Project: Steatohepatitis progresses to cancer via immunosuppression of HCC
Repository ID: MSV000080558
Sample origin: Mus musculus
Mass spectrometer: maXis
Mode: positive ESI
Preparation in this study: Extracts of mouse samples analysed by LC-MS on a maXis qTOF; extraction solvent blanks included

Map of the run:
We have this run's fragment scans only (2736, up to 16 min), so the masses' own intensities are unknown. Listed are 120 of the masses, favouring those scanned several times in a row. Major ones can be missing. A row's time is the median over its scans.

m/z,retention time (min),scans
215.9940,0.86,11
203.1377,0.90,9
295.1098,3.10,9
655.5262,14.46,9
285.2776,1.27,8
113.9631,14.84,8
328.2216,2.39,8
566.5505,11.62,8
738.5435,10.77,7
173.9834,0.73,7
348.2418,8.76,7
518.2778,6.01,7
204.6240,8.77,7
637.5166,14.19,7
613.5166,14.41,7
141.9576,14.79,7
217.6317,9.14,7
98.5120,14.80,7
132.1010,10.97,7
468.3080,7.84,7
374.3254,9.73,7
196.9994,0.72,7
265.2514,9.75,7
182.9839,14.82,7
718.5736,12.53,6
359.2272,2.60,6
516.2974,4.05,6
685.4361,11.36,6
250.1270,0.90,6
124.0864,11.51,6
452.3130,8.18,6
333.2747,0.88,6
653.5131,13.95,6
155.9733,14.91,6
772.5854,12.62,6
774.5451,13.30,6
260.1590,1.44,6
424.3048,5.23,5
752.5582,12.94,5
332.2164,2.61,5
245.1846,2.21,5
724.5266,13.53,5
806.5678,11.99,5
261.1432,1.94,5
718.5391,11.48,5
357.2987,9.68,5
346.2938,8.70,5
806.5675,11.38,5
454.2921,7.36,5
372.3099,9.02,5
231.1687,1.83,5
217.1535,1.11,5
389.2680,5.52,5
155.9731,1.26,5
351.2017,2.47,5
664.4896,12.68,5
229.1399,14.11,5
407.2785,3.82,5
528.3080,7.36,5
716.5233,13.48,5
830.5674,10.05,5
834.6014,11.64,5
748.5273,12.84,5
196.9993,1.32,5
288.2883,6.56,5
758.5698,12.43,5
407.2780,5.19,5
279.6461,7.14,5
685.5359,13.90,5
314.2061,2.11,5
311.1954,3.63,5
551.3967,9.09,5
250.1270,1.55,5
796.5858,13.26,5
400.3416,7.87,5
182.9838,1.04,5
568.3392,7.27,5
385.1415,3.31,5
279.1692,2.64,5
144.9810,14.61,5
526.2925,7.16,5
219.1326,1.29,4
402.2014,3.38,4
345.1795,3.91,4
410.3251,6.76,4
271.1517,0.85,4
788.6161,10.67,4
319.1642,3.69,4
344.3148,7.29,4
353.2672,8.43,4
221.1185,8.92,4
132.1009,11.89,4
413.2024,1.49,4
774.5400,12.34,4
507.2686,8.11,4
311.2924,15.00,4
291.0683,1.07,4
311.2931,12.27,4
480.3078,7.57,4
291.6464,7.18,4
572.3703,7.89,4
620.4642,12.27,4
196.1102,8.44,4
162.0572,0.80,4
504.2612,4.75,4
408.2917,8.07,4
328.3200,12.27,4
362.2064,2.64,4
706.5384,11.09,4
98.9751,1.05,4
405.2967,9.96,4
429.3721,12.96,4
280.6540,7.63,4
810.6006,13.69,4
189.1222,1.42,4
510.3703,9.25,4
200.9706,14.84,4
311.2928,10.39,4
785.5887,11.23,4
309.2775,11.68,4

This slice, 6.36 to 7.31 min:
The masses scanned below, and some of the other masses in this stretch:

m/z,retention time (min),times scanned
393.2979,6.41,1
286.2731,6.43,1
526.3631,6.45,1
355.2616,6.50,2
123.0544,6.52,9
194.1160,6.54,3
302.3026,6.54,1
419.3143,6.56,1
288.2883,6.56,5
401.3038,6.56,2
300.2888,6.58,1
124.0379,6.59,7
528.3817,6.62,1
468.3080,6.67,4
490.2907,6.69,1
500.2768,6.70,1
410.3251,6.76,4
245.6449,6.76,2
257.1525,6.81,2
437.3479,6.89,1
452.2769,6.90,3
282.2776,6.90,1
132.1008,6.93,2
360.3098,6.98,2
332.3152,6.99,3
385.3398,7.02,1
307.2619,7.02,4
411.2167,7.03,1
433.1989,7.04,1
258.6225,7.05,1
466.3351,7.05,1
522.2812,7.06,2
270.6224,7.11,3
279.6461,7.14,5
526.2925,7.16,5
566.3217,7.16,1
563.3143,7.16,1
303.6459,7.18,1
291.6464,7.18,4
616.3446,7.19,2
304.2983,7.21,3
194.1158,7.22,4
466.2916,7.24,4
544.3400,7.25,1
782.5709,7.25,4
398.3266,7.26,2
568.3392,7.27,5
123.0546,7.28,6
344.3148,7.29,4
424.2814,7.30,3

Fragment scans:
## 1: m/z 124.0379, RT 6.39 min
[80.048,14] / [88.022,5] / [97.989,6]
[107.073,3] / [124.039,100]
Ion C6H6NO2+, likely [M+H]+ of C6H5NO2; structure open. This scan alone may not settle the call.
Peaks: 80.048 C5H6N+; 124.039 precursor
Chance of each structure for C6H5NO2 [M+H]+: 0.39 nicotinic acid, O=C(O)c1cccnc1; 0.05 Isonicotinic acid, O=C(O)c1ccncc1; 0.04 Picolinic acid, O=C(O)c1ccccn1; 0.52 something else

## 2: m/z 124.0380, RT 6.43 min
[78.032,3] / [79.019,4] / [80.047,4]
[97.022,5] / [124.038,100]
The ion is C6H6NO2+. This scan alone may not settle the call.

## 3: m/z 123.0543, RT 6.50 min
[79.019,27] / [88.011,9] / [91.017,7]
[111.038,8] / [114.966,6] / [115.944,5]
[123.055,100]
Tentative composition C6H7N2O+. This scan alone may not settle the call.

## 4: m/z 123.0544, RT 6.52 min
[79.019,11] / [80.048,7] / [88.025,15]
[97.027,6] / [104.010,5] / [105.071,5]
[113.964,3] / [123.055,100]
Tentative composition C6H7N2O+. This scan alone may not settle the call.

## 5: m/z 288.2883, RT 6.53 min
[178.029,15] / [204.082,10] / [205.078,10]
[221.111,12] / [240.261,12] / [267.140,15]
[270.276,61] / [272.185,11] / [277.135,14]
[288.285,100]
Precursor loses H2O to 270.276. Candidate ion formulas, none certain: C17H38NO2+ 0.22. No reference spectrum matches.

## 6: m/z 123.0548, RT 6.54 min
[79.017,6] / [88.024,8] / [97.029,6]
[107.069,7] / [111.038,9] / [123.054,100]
Ion C6H7N2O+, likely [M+H]+ of C6H6N2O; structure open.

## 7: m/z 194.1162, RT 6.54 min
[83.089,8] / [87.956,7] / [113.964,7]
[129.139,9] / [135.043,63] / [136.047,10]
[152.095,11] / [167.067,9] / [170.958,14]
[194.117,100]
Tentative composition C11H16NO2+.

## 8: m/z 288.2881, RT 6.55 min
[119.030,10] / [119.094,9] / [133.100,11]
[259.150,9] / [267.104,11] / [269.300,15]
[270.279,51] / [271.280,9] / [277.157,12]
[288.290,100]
Ion C17H38NO2+, likely [M+H]+ of C17H37NO2; structure open.

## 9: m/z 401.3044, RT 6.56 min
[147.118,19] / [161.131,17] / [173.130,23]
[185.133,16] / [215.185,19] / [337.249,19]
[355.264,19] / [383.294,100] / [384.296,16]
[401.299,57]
Precursor loses H2O to 383.294, C2H6O to 355.264. No confident formula. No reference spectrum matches.

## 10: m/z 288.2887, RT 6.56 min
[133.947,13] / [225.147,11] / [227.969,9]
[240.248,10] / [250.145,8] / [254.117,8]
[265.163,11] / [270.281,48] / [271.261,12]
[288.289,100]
The ion is C17H38NO2+.

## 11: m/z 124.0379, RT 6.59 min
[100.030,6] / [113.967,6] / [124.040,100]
Tentative composition C6H6NO2+. This scan alone may not settle the call.

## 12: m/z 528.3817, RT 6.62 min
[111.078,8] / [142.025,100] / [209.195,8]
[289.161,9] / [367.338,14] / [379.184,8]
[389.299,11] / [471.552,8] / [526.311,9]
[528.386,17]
No confident formula. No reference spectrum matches.

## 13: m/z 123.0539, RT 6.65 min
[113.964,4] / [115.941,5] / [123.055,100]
Tentative composition C6H7N2O+.

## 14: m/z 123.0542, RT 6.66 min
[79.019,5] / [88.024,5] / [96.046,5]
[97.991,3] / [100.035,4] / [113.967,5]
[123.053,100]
Tentative composition C6H7N2O+. This scan alone may not settle the call.

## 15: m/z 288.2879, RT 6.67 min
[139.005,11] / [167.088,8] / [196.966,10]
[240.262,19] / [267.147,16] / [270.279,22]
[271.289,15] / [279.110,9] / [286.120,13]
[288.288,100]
Tentative composition C17H38NO2+.

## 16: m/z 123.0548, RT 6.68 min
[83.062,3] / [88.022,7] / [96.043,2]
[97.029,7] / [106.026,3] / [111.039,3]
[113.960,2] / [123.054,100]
Ion C6H7N2O+, likely [M+H]+ of C6H6N2O; structure open.

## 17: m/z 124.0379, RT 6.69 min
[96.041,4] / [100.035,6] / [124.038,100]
Tentative composition C6H6NO2+. This scan alone may not settle the call.

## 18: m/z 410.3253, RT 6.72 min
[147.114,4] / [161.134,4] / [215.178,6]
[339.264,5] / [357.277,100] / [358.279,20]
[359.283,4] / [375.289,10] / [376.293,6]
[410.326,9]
[M+NH4]+ of C24H40O4; probably ChenoDeoxyCholic acid, CC(CCC(=O)O)C1CCC2C3C(O)CC4CC(O)CCC4(C)C3CCC12C or a near isomer. Likely class: Steroids and steroid derivatives. This scan alone may not settle the call.
Peaks: 215.178 C16H23+; 357.277 C24H37O2+; 375.289 C24H39O3+; 410.326 precursor

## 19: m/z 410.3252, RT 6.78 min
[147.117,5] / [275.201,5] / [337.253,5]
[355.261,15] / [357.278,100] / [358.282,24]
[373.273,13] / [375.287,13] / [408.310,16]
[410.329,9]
[M+NH4]+ of C24H40O4; probably ChenoDeoxyCholic acid, CC(CCC(=O)O)C1CCC2C3C(O)CC4CC(O)CCC4(C)C3CCC12C or a near isomer. Likely class: Steroids and steroid derivatives.
Peaks: 147.117 C11H15+; 357.278 C24H37O2+; 375.287 C24H39O3+; 410.329 precursor

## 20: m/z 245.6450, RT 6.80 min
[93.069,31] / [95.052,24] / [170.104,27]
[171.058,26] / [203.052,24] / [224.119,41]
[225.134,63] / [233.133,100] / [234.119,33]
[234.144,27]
No confident formula. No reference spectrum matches.

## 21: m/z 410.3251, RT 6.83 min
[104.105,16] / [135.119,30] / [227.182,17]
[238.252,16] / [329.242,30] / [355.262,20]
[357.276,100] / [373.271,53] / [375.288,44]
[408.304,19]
Tentative composition C24H44NO4+. Much of the strong signal is not assigned to this ion.

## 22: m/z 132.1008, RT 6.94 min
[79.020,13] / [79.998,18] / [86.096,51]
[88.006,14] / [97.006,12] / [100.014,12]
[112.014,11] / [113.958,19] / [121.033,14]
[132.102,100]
Ion C6H14NO2+, likely [M+H]+ of C6H13NO2; structure open.

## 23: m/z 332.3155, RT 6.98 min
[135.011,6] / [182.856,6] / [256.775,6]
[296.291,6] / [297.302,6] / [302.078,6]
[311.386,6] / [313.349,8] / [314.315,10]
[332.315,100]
Tentative composition C19H42NO3+. This scan alone may not settle the call.

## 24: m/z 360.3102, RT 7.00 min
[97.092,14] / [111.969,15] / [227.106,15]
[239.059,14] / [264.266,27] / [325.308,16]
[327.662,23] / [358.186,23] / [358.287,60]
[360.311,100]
Tentative composition C20H42NO4+. This scan alone may not settle the call. Much of the strong signal is not assigned to this ion.

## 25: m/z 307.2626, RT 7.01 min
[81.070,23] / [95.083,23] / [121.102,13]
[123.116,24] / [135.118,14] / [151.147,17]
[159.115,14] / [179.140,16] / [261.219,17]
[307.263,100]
Tentatively the lipid FA 18:3 ethyl ester (C20H34O2, [M+H]+).

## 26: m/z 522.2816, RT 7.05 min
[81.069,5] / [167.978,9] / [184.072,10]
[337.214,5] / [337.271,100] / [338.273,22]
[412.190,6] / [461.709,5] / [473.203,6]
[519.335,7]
Probably LPS 18:2, C24H44NO9P, as [M+H]+.
Peaks: 81.069 C6H9+; 184.072 C5H15NO4P+; 337.271 C21H37O3+

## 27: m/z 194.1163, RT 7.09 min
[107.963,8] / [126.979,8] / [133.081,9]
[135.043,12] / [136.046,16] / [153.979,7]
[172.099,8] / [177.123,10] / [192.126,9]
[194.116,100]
The ion is C11H16NO2+. This scan alone may not settle the call.

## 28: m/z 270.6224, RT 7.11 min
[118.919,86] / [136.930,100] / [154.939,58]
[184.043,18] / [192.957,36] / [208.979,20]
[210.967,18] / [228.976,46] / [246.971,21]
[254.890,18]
Reads as inorganic or metal-containing ion. This scan alone may not settle the call.

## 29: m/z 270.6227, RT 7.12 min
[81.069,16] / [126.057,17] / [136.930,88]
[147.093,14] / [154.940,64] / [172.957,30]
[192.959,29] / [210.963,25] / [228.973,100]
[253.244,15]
Reads as inorganic or metal-containing ion. This scan alone may not settle the call.

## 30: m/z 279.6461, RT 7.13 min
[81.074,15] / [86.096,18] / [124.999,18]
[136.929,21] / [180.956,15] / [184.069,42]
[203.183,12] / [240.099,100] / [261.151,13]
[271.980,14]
No confident formula. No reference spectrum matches.

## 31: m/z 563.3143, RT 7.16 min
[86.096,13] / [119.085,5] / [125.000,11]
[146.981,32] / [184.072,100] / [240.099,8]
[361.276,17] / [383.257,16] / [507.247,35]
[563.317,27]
Small ions: 119.085 C9H11+, 86.096 C5H12N+. No confident formula. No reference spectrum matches.

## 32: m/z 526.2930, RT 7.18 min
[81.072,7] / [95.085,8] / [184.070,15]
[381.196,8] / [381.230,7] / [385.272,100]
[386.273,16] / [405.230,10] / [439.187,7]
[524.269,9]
Tentative composition C27H45NO7P+. Likely class: Glycerophospholipids.
Peaks: 95.085 C7H11+; 385.272 C25H37O3+; 405.230 C26H31NO3+•; 439.187 C22H32O7P+

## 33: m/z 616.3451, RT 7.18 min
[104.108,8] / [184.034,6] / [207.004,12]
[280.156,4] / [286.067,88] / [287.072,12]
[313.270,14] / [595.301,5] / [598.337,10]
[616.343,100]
Ion C27H55NO12P+, likely [M+H]+ of C27H54NO12P; structure open. Likely class: Glycerophospholipids. This scan alone may not settle the call.
Peaks: 207.004 C6H8O6P+; 286.067 C8H17NO8P+; 598.337 C27H53NO11P+; 616.343 precursor
Chance of each structure for C27H54NO12P [M+H]+: 0.28 CCCCCCCCCCCCCCCC(=O)OCC(O)COP(=O)(O)OCCNCC1(O)OCC(O)C(O)C1O; 0.09 CCCCCCCCCCCCCCCC(=O)OC(CO)COP(=O)(O)OCCNCC1(O)OCC(O)C(O)C1O; 0.63 something else

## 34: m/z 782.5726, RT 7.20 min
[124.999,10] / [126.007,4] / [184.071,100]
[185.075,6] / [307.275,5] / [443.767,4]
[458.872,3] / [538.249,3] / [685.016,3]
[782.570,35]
Tentative composition C44H81NO8P+.
Peaks: 124.999 C2H6O4P+; 782.570 precursor

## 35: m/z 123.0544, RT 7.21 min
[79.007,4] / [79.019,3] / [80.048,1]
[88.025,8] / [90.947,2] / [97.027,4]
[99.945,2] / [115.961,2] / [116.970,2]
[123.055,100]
Tentative composition C6H7N2O+. This scan alone may not settle the call.

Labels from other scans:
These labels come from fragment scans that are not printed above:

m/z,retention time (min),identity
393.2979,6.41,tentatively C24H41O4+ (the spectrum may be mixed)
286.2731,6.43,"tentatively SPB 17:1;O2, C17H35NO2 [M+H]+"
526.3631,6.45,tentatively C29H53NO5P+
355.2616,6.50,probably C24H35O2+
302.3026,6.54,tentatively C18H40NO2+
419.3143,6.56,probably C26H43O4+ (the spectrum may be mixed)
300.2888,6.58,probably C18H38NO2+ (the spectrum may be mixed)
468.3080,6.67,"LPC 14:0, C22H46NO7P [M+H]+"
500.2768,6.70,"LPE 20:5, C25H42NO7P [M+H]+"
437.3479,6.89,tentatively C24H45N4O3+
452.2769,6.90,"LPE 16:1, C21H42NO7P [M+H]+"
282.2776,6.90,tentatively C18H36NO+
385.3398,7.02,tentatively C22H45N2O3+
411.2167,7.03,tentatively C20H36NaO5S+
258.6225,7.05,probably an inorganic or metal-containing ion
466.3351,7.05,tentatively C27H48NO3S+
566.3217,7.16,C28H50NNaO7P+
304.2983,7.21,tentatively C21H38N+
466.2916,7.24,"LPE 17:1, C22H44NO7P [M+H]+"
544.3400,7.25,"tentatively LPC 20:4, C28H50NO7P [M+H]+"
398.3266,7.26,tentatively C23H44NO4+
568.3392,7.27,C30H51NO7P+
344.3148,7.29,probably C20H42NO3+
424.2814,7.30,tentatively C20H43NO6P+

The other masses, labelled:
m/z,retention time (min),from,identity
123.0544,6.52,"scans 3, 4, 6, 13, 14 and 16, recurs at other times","probably C6H6N2O [M+H]+ (perhaps background, or a peak's tail)"
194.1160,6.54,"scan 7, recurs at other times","tentatively C11H16NO2+ (perhaps background, or a peak's tail)"
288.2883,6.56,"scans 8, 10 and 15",probably C17H37NO2 [M+H]+
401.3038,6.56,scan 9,no label
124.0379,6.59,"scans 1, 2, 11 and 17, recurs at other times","probably C6H5NO2 [M+H]+ (perhaps background, or a peak's tail)"
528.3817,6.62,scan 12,no label
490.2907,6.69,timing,probably [M+Na]+ of the molecule that gives 468.3080 (LPC 14:0)
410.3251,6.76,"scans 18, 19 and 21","likely ChenoDeoxyCholic acid or an isomer, C24H40O4 [M+NH4]+"
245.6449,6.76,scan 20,no label
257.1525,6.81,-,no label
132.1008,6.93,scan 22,probably C6H13NO2 [M+H]+
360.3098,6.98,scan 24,tentatively C20H42NO4+ (the spectrum may be mixed)
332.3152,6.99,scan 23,tentatively C19H42NO3+
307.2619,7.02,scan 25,"tentatively FA 18:3 ethyl ester, C20H34O2 [M+H]+"
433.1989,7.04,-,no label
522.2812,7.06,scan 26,"likely LPS 18:2, C24H44NO9P [M+H]+"
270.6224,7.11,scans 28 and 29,probably an inorganic or metal-containing ion
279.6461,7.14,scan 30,no label
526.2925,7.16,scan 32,tentatively C27H45NO7P+
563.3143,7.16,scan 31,no label
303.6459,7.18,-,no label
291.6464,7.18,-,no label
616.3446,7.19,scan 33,probably C27H54NO12P [M+H]+
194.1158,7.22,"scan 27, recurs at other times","probably C11H16NO2+ (perhaps background, or a peak's tail)"
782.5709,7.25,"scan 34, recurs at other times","tentatively C44H81NO8P+ (perhaps background, or a peak's tail)"
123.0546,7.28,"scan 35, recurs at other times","tentatively C6H7N2O+ (perhaps background, or a peak's tail)"

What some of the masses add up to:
- At 6.67 min, 2 masses probably come from one molecule, LPC 14:0 (C22H46NO7P): 468.3080 [M+H]+ and 490.2907 [M+Na]+.